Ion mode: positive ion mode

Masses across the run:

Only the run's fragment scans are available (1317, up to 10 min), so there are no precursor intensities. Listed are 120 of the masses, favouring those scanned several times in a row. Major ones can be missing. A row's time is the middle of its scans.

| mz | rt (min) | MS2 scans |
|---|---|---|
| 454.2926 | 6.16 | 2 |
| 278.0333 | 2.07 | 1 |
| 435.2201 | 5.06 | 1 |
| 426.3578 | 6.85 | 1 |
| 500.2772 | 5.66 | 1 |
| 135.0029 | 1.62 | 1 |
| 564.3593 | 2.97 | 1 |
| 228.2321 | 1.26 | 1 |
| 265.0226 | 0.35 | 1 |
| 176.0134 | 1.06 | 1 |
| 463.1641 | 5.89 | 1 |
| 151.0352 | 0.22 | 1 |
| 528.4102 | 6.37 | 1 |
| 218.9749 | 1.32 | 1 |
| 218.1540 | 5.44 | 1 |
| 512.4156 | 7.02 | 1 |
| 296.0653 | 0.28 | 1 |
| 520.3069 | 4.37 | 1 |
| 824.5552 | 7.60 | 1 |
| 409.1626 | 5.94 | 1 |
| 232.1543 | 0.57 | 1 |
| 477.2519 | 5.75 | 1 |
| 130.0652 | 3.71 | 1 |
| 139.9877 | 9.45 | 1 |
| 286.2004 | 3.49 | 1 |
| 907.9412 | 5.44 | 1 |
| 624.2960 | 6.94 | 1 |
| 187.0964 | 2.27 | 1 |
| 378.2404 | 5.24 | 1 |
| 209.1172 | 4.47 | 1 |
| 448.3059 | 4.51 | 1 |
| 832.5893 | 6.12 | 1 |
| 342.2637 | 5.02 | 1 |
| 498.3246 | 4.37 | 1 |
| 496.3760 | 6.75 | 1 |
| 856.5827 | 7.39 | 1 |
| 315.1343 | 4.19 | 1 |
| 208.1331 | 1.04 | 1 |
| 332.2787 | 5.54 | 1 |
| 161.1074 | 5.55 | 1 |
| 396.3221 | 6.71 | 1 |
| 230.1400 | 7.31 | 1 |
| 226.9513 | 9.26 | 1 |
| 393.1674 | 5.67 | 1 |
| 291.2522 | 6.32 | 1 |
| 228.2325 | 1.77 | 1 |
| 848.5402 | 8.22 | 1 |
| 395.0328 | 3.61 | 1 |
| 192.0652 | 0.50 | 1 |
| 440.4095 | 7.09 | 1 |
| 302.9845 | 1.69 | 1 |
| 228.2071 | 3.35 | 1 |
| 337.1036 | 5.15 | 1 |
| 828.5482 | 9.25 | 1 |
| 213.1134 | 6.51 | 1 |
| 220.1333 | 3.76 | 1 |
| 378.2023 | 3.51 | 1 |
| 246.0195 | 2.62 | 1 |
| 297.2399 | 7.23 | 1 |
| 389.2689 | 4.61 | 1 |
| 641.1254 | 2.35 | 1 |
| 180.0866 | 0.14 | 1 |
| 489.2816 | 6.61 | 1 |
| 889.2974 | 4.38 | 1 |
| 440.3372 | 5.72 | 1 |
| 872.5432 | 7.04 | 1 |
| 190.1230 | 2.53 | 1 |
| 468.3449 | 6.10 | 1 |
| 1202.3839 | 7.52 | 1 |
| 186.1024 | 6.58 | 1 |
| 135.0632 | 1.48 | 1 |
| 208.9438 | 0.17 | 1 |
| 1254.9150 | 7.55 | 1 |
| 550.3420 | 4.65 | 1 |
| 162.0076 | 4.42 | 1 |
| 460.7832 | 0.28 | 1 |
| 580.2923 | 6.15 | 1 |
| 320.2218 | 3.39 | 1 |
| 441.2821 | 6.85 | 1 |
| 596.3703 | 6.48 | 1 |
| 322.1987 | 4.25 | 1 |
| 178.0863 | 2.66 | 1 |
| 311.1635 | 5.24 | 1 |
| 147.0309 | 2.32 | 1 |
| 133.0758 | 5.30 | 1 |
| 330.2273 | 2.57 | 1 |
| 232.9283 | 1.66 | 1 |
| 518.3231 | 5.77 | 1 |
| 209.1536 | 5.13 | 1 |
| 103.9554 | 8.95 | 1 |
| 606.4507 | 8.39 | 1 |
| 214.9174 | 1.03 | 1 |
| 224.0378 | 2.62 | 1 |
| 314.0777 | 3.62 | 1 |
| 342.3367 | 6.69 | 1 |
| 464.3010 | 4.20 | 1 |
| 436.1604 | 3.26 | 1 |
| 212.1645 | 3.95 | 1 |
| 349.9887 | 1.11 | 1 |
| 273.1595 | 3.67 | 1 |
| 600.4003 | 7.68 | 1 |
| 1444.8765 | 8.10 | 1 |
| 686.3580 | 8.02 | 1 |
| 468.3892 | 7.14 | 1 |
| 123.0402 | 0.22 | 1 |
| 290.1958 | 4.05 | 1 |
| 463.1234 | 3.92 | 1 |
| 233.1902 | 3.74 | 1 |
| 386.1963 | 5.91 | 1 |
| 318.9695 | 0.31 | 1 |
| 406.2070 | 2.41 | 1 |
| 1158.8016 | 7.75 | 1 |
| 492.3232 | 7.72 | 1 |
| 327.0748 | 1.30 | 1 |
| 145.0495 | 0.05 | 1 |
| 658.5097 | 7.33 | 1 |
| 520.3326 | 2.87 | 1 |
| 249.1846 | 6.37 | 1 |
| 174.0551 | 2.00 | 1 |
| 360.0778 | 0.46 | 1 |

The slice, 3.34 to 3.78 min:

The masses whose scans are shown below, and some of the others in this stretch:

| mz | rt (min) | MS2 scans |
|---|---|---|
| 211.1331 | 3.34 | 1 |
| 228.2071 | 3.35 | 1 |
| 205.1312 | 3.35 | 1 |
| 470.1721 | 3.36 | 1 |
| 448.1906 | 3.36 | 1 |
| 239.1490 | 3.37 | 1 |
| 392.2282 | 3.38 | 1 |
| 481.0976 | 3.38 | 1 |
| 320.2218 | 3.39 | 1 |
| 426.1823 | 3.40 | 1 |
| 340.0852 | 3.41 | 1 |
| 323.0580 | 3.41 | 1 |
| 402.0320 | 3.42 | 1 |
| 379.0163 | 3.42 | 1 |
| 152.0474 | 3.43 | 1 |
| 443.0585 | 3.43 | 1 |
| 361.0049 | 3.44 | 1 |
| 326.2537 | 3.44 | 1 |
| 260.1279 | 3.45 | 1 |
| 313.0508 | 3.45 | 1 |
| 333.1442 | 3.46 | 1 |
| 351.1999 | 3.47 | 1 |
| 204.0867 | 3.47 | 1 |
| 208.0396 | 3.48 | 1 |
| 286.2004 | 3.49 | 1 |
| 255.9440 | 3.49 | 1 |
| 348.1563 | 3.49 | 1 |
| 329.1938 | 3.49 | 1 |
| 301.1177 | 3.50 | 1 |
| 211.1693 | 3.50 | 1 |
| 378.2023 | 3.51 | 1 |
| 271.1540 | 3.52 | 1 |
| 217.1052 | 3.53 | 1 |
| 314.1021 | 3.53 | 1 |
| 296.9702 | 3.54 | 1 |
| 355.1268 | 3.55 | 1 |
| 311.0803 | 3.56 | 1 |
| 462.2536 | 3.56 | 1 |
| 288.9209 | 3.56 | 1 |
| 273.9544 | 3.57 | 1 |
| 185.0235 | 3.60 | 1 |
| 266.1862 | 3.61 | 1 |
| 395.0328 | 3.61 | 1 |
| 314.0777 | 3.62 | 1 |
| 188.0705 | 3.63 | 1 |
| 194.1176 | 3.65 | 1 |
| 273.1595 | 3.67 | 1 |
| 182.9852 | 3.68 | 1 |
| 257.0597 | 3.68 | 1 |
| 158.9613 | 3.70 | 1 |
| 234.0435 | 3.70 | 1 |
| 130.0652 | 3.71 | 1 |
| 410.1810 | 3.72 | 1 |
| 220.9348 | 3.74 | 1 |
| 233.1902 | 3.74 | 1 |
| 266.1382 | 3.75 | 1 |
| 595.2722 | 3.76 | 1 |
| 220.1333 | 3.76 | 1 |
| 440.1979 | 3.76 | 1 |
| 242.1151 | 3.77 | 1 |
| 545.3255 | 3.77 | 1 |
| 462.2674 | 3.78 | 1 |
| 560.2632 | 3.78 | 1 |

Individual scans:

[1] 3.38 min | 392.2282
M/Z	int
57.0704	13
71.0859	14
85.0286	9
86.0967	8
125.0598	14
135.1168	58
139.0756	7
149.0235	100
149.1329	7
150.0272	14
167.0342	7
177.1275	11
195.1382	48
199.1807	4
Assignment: [M+NH4]+ of C18H30O8; probably CCC=CCC1C(CC(=O)O)CCC1OC1OC(CO)C(O)C(O)C1O or a near isomer. (p = 0.72). Class: Fatty Acyls.
Peaks:
- 57.0704 C4H9+
- 71.0859 C5H11+
- 85.0286 C4H5O2+
- 125.0598 C7H9O2+
- 135.1168 C10H15+
- 139.0756 C8H11O2+
- 149.0235 C8H5O3+
- 149.1329 C11H17+
- 167.0342 C8H7O4+
- 177.1275 C12H17O+
- 195.1382 C12H19O2+ (loss of C6H15NO6)
Chance of each structure for C18H30O8 [M+NH4]+:
- CCC=CCC1C(CC(=O)O)CCC1OC1OC(CO)C(O)C(O)C1O, p=0.36
- CCC=CCC1CCC(OC2OC(CO)C(O)C(O)C2O)C1CC(=O)O, p=0.06
- not listed, p=0.58

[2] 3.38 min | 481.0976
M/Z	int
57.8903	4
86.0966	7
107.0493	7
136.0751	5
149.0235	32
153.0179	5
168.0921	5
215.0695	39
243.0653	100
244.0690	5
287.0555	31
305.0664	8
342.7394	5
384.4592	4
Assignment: Tentative composition C21H21O13+. (p = 0.70).
Peaks:
- 107.0493 C7H7O+
- 149.0235 C8H5O3+
- 153.0179 C7H5O4+
- 215.0695 C13H11O3+
- 243.0653 C14H11O4+
- 287.0555 C15H11O6+ (loss of C6H10O7)
- 305.0664 C15H13O7+ (loss of C6H8O6)

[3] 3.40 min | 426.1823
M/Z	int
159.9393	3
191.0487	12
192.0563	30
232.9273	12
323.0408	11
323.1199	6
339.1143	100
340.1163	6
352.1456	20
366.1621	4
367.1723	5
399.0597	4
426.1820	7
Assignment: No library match. Ranked ion formulas (unconfirmed): C24H29NO4P+ 0.25.

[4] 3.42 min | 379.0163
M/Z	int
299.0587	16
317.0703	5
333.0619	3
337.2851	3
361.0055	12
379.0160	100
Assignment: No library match. No confident formula. Precursor loses H2O to 361.0055, SO3 to 299.0587.

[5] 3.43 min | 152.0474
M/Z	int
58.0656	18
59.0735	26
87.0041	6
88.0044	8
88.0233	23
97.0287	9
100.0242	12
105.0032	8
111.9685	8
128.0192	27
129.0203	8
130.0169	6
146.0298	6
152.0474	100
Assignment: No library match. No confident formula. Fragments with one fitting formula: 97.0287 C5H5O2+, 58.0656 C3H8N+.

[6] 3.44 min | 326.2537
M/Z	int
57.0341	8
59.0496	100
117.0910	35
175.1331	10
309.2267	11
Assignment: Likely PPG (5), CC(O)COC(C)COC(C)COC(C)COC(C)CO (C15H32O6, [M+NH4]+). (p = 0.71). Class: Organooxygen compounds.
Peaks:
- 57.0341 C3H5O+
- 59.0496 C3H7O+
- 117.0910 C6H13O2+
- 175.1331 C9H19O3+
- 309.2267 C15H33O6+ (loss of NH3)
Chance of each structure for C15H32O6 [M+NH4]+:
- PPG (5), CC(O)COC(C)COC(C)COC(C)COC(C)CO, p=0.71
- OCCCOCCCOCCCOCCCOCCCO, p=0.09
- CC(O)COCC(C)OC(C)COCC(C)OC(C)CO, p=0.03
- not listed, p=0.17

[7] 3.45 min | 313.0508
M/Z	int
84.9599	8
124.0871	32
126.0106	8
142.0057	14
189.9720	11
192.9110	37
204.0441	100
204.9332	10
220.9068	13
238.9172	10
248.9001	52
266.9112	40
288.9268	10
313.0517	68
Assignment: Tentative composition C12H14ClN4O2S+. (p = 0.61).
Peaks:
- 124.0871 C6H10N3+ (loss of C6H4ClNO2S)
- 126.0106 C6H5ClN+ (loss of C6H9N3O2S)
- 142.0057 C6H5ClNO+ (loss of C6H9N3OS)
- 189.9720 C6H5ClNO2S+ (loss of C6H9N3)
- 204.0441 C11H9ClN2+•
- 313.0517 C12H14ClN4O2S+ precursor

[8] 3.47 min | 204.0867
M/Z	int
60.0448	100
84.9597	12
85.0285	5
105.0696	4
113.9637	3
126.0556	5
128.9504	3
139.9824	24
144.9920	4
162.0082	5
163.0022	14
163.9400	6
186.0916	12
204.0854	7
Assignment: Tentative composition C8H14NO5+. This spectrum alone may not be enough to confirm it. (p = 0.84).
Peaks:
- 60.0448 C2H6NO+ (loss of C6H8O4)
- 85.0285 C4H5O2+ (loss of C4H9NO3)
- 126.0556 C6H8NO2+ (loss of C2H6O3)
- 204.0854 C8H14NO5+ precursor

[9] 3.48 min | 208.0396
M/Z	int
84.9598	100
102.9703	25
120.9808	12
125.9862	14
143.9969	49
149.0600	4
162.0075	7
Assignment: Likely calcium adduct ion: CaC7H10N3O2+. (p = 0.80)

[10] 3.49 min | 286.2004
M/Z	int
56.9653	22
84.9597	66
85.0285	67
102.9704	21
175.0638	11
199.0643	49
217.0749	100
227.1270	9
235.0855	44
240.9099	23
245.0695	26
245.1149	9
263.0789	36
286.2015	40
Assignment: Tentative composition C15H28NO4+. This scan alone may not settle the call. Much of the strong signal is not assigned to this ion.

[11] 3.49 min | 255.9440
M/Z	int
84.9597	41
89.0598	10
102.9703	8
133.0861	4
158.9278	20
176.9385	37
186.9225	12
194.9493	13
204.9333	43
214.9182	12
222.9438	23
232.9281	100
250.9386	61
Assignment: Reads as inorganic or metal-containing ion. (p = 0.80)

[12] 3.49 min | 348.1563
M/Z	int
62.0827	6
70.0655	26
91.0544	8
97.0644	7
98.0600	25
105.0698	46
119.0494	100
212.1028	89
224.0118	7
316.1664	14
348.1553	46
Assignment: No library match. Ranked ion formulas (unconfirmed): C17H22N3O5+ 0.12. Fragments with one fitting formula: 105.0698 C8H9+, 98.0600 C5H8NO+, 91.0544 C7H7+, 70.0655 C4H8N+. Often a marker: 70.0655 (proline immonium); isomers are possible.

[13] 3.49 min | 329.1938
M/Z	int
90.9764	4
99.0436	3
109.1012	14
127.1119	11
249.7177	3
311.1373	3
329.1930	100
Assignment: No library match. No confident formula. Fragments with one fitting formula: 127.1119 C8H15O+, 109.1012 C8H13+.

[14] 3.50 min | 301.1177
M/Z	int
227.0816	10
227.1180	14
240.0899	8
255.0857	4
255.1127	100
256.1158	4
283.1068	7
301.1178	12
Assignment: Likely formula C16H16N2O4 ([M+H]+, ion C16H17N2O4+). (p = 0.83).
Peaks:
- 227.0816 C13H11N2O2+ (loss of C3H6O2)
- 227.1180 C14H15N2O+ (loss of C2H2O3)
- 255.1127 C15H15N2O2+ (loss of CH2O2)
- 283.1068 C16H15N2O3+ (loss of H2O)
- 301.1178 C16H17N2O4+ precursor
Chance of each structure for C16H16N2O4 [M+H]+:
- C=CC1=C(C)C(=CC2=C(C)C(=CCC(=O)O)C(=O)N2)NC1=O (in silico), p=0.05
- C=CC1=C(C)C(=O)NC1=CC1=C(C)C(=CCC(=O)O)C(=O)N1 (in silico), p=0.05
- not listed, p=0.90

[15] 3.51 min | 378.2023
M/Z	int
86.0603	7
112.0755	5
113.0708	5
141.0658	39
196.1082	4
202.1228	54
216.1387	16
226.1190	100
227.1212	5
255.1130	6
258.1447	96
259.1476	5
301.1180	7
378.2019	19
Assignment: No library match. Ranked ion formulas (unconfirmed): C19H28N3O5+ 0.69. Top candidate: [M+H]+ of C19H27N3O5. Under C19H28N3O5+: fragments: 301.1180 C16H17N2O4+, 258.1447 C11H20N3O4+, 226.1190 C10H16N3O3+, 216.1387 C14H18NO+, 202.1228 C13H16NO+, 196.1082 C9H14N3O2+, 141.0658 C6H9N2O2+, 113.0708 C5H9N2O+, 112.0755 C6H10NO+, 86.0603 C4H8NO+.

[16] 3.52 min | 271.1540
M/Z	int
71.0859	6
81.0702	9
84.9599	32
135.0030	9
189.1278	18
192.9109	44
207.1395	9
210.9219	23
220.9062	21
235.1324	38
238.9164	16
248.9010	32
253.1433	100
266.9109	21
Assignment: Likely formula C14H22O5 ([M+H]+, ion C14H23O5+).

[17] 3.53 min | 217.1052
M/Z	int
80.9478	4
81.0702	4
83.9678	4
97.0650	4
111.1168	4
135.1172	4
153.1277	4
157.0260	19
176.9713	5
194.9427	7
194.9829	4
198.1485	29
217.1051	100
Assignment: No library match. No confident formula. Fragments with one fitting formula: 111.1168 C8H15+, 81.0702 C6H9+.

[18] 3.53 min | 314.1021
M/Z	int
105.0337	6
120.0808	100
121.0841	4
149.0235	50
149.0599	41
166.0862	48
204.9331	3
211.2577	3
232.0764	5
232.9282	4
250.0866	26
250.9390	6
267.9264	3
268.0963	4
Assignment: Likely 2-[(1-carboxy-2-phenylethyl)carbamoyl]benzoic acid, O=C(O)c1ccccc1C(=O)NC(Cc1ccccc1)C(=O)O (C17H15NO5, [M+H]+). (p = 0.76). Class: Carboxylic acids and derivatives.
Peaks:
- 105.0337 C7H5O+ benzoyl
- 120.0808 C8H10N+ phenylalanine immonium
- 149.0235 C8H5O3+ (loss of C9H11NO2)
- 149.0599 C9H9O2+ (loss of C8H7NO3)
- 166.0862 C9H12NO2+ (loss of C8H4O3)
- 232.0764 C16H10NO+
- 250.0866 C16H12NO2+ (loss of CH2O2 + H2O)
Chance of each structure for C17H15NO5 [M+H]+:
- 2-[(1-carboxy-2-phenylethyl)carbamoyl]benzoic acid, O=C(O)c1ccccc1C(=O)NC(Cc1ccccc1)C(=O)O, p=0.76
- not listed, p=0.24

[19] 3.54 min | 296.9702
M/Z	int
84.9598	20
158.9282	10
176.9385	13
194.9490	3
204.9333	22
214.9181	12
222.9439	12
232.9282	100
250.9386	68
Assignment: Reads as inorganic or metal-containing ion. (p = 0.80)

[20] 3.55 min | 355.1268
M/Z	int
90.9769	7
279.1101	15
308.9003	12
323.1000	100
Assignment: Likely formula C17H20N2O5 ([M+Na]+, ion C17H20N2NaO5+). This ion alone may not settle the call. (p = 0.74).
Peaks:
- 279.1101 C15H16N2NaO2+ (loss of C2H4O3)
- 323.1000 C16H16N2NaO4+ (loss of CH4O)

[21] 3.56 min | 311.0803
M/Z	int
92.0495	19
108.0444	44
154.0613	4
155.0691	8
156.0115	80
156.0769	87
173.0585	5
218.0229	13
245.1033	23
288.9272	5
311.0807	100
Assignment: C12H14N4O4S, seen as [M+H]+. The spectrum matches Sulfadimethoxine, c1(OC)cc(NS(=O)(=O)c2ccc(N)cc2)nc(OC)n1 (MSI level 2). The isomer Sulfadoxine (COc1ncnc(NS(=O)(=O)c2ccc(N)cc2)c1OC) fits about as well. Compound class: Benzenoids > Benzene and substituted derivatives.
Peaks:
- 92.0495 C6H6N+
- 108.0444 C6H6NO+
- 154.0613 C6H8N3O2+ (loss of C6H7NO2S)
- 156.0115 C6H6NO2S+ (loss of C6H9N3O2)
- 156.0769 C6H10N3O2+ (loss of C6H5NO2S)
- 218.0229 C6H8N3O4S+ (loss of C6H7N)
- 245.1033 C12H13N4O2+ (loss of H2O2S)
- 311.0807 C12H15N4O4S+ precursor

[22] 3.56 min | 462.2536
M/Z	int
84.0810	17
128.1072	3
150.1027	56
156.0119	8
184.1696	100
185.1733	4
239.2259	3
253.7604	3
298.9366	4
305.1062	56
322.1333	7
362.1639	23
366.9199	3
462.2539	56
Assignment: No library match. No confident formula. Fragments with one fitting formula: 150.1027 C8H12N3+, 84.0810 C5H10N+. Often a marker: 84.0810 (lysine or pipecolate immonium); isomers are possible.

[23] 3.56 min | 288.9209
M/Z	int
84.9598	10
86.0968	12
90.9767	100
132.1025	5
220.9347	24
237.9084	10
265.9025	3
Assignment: Reads as inorganic or metal-containing ion. (p = 0.80)

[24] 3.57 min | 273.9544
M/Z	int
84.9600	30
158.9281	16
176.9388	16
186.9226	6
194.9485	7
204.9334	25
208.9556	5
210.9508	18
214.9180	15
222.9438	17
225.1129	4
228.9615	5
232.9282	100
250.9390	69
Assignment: Reads as inorganic or metal-containing ion. (p = 0.80)

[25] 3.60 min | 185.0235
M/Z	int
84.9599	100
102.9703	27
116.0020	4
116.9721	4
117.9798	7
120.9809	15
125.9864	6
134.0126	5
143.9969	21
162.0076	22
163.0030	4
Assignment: Likely calcium adduct ion: CaC5H9N2O3+. (p = 0.93)

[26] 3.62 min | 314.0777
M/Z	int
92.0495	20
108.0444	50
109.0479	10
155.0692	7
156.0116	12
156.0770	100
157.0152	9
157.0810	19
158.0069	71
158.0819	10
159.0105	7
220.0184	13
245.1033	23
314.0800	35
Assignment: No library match. No confident formula. Fragments with one fitting formula: 156.0770 C6H10N3O2+, 108.0444 C6H6NO+, 92.0495 C6H6N+.

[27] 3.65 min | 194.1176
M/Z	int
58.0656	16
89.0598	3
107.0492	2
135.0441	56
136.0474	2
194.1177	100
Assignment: Tentatively (4-carboxyphenyl)methyl-trimethylazanium, C[N+](C)(C)Cc1ccc(C(=O)O)cc1 (C11H16NO2, [M]+). (p = 0.58).
Peaks:
- 58.0656 C3H8N+ (loss of C8H8O2)
- 107.0492 C7H7O+ (loss of C4H9NO)
- 135.0441 C8H7O2+ (loss of C3H9N)
- 194.1177 C11H16NO2+ precursor
Chance of each structure for C11H16NO2 [M]+:
- (4-carboxyphenyl)methyl-trimethylazanium, C[N+](C)(C)Cc1ccc(C(=O)O)cc1, p=0.58
- (3-carboxyphenyl)methyl-trimethylazanium, C[N+](C)(C)Cc1cccc(C(=O)O)c1, p=0.06
- not listed, p=0.36

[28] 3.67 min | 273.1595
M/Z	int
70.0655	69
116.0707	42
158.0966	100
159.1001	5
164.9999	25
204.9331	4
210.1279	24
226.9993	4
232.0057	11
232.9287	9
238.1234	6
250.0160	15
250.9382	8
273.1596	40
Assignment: Tentative composition C16H21N2O2+. (p = 0.64).
Peaks:
- 70.0655 C4H8N+
- 116.0707 C5H10NO2+ (loss of C11H11N)
- 158.0966 C11H12N+ (loss of C5H9NO2)
- 210.1279 C15H16N+ (loss of CH5NO2)
- 238.1234 C16H16NO+ (loss of H2O + NH3)
- 273.1596 C16H21N2O2+ precursor

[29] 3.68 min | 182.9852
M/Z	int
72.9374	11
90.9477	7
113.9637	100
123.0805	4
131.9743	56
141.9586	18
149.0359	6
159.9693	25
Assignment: Reads as inorganic or metal-containing ion. (p = 0.80)

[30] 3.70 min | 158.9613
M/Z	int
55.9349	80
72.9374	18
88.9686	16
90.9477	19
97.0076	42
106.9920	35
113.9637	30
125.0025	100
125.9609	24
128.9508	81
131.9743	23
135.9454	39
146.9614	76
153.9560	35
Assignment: Reads as salt cluster ion. (p = 0.80)

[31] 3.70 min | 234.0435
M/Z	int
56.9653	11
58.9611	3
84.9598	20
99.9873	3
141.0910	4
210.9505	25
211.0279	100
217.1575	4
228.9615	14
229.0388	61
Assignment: Likely calcium adduct ion: CaC10H12NO3+. This scan alone may not settle the call. (p = 0.83)

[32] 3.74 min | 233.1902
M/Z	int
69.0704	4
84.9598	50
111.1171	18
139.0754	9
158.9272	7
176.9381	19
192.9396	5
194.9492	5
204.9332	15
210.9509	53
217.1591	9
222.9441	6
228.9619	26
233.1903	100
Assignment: Tentative composition C16H25O+. This ion alone may not settle the call. Much of the strong signal is not assigned to this ion.

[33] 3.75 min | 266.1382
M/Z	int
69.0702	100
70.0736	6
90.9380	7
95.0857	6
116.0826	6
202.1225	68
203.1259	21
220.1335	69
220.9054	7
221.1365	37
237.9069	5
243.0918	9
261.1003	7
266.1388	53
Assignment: Tentative composition C14H20NO4+. (p = 0.79).
Peaks:
- 69.0702 C5H9+ (loss of C9H11NO4)
- 95.0857 C7H11+ (loss of C7H9NO4)
- 202.1225 C13H16NO+ (loss of CH2O2 + H2O)
- 220.1335 C13H18NO2+ (loss of CH2O2)
- 266.1388 C14H20NO4+ precursor

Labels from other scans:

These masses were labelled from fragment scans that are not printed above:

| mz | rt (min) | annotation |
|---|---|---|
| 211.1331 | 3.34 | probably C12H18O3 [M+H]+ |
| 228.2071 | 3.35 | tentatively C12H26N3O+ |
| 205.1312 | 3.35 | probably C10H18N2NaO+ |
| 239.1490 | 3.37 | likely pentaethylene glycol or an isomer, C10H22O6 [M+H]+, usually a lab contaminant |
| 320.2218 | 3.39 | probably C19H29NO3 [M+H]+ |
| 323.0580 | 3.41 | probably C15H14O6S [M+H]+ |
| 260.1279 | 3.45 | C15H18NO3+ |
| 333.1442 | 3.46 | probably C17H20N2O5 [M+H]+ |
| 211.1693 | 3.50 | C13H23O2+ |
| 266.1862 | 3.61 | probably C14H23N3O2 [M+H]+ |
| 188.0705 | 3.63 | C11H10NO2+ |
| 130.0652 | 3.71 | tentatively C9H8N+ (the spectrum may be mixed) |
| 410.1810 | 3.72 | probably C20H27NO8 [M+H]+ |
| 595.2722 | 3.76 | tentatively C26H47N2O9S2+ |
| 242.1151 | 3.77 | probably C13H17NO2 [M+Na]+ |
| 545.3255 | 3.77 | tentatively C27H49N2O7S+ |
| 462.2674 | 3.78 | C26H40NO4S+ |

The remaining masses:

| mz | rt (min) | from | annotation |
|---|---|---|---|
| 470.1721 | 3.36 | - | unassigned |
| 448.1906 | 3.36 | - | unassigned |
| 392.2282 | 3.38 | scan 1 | likely CCC=CCC1C(CC(=O)O)CCC1OC1OC(CO)C(O)C(O)C1O or an isomer, C18H30O8 [M+NH4]+ |
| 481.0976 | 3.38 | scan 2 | tentatively C21H21O13+ |
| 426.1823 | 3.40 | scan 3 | unassigned |
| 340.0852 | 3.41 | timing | probably [M+NH4]+ of the molecule that gives 323.0580 (C15H14O6S) |
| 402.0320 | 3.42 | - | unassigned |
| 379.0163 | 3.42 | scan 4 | unassigned |
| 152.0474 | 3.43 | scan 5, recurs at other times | unassigned (perhaps background, or a peak's tail) |
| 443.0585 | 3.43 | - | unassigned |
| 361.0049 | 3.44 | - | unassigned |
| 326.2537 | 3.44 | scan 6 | likely PPG (5), C15H32O6 [M+NH4]+, usually a lab contaminant |
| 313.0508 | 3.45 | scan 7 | tentatively C12H14ClN4O2S+ |
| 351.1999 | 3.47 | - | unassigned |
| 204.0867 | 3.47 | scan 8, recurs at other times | tentatively C8H14NO5+ (perhaps background, or a peak's tail) |
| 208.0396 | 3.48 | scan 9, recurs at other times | probably a calcium adduct ion (perhaps background, or a peak's tail) |
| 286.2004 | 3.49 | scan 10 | tentatively C15H28NO4+ (the spectrum may be mixed) |
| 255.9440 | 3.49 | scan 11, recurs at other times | probably an inorganic or metal-containing ion (perhaps background, or a peak's tail) |
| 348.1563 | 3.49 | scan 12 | unassigned |
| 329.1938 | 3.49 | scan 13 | unassigned |
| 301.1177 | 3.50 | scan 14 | probably C16H16N2O4 [M+H]+ |
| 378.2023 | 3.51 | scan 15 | unassigned |
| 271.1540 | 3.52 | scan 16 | probably C14H22O5 [M+H]+ |
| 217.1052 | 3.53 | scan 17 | unassigned |
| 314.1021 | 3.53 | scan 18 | likely 2-[(1-carboxy-2-phenylethyl)carbamoyl]benzoic acid, C17H15NO5 [M+H]+ |
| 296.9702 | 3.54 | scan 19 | probably an inorganic or metal-containing ion |
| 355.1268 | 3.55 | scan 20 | probably C17H20N2O5 [M+Na]+ |
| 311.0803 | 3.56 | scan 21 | putatively Sulfadimethoxine or an isomer, C12H14N4O4S [M+H]+, often an added standard |
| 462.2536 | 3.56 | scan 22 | unassigned |
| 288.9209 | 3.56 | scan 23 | probably an inorganic or metal-containing ion |
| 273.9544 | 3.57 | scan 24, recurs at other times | probably an inorganic or metal-containing ion (perhaps background, or a peak's tail) |
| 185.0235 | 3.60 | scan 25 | probably a calcium adduct ion |
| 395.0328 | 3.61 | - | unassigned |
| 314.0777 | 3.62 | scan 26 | unassigned |
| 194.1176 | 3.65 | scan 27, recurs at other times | tentatively (4-carboxyphenyl)methyl-trimethylazanium, C11H16NO2 [M]+, usually a lab contaminant (perhaps background, or a peak's tail) |
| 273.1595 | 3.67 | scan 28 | tentatively C16H21N2O2+ |
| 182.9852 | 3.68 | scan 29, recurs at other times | probably an inorganic or metal-containing ion (perhaps background, or a peak's tail) |
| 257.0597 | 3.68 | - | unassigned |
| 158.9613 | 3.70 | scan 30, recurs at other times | probably a salt cluster ion (perhaps background, or a peak's tail) |
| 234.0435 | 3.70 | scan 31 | probably a calcium adduct ion |
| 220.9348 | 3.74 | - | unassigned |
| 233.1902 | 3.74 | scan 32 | tentatively C16H25O+ (the spectrum may be mixed) |
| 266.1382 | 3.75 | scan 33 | tentatively C14H20NO4+ |
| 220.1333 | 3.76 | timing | probably [M+H]+ of the molecule that gives 242.1151 (C13H17NO2) |
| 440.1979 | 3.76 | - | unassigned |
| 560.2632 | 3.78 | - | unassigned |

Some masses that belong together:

- At 3.41 min, 2 masses probably come from one molecule, C15H14O6S: 323.0580 [M+H]+ and 340.0852 [M+NH4]+.
- At 3.77 min, 2 masses probably come from one molecule, C13H17NO2: 242.1151 [M+Na]+ and 220.1333 [M+H]+.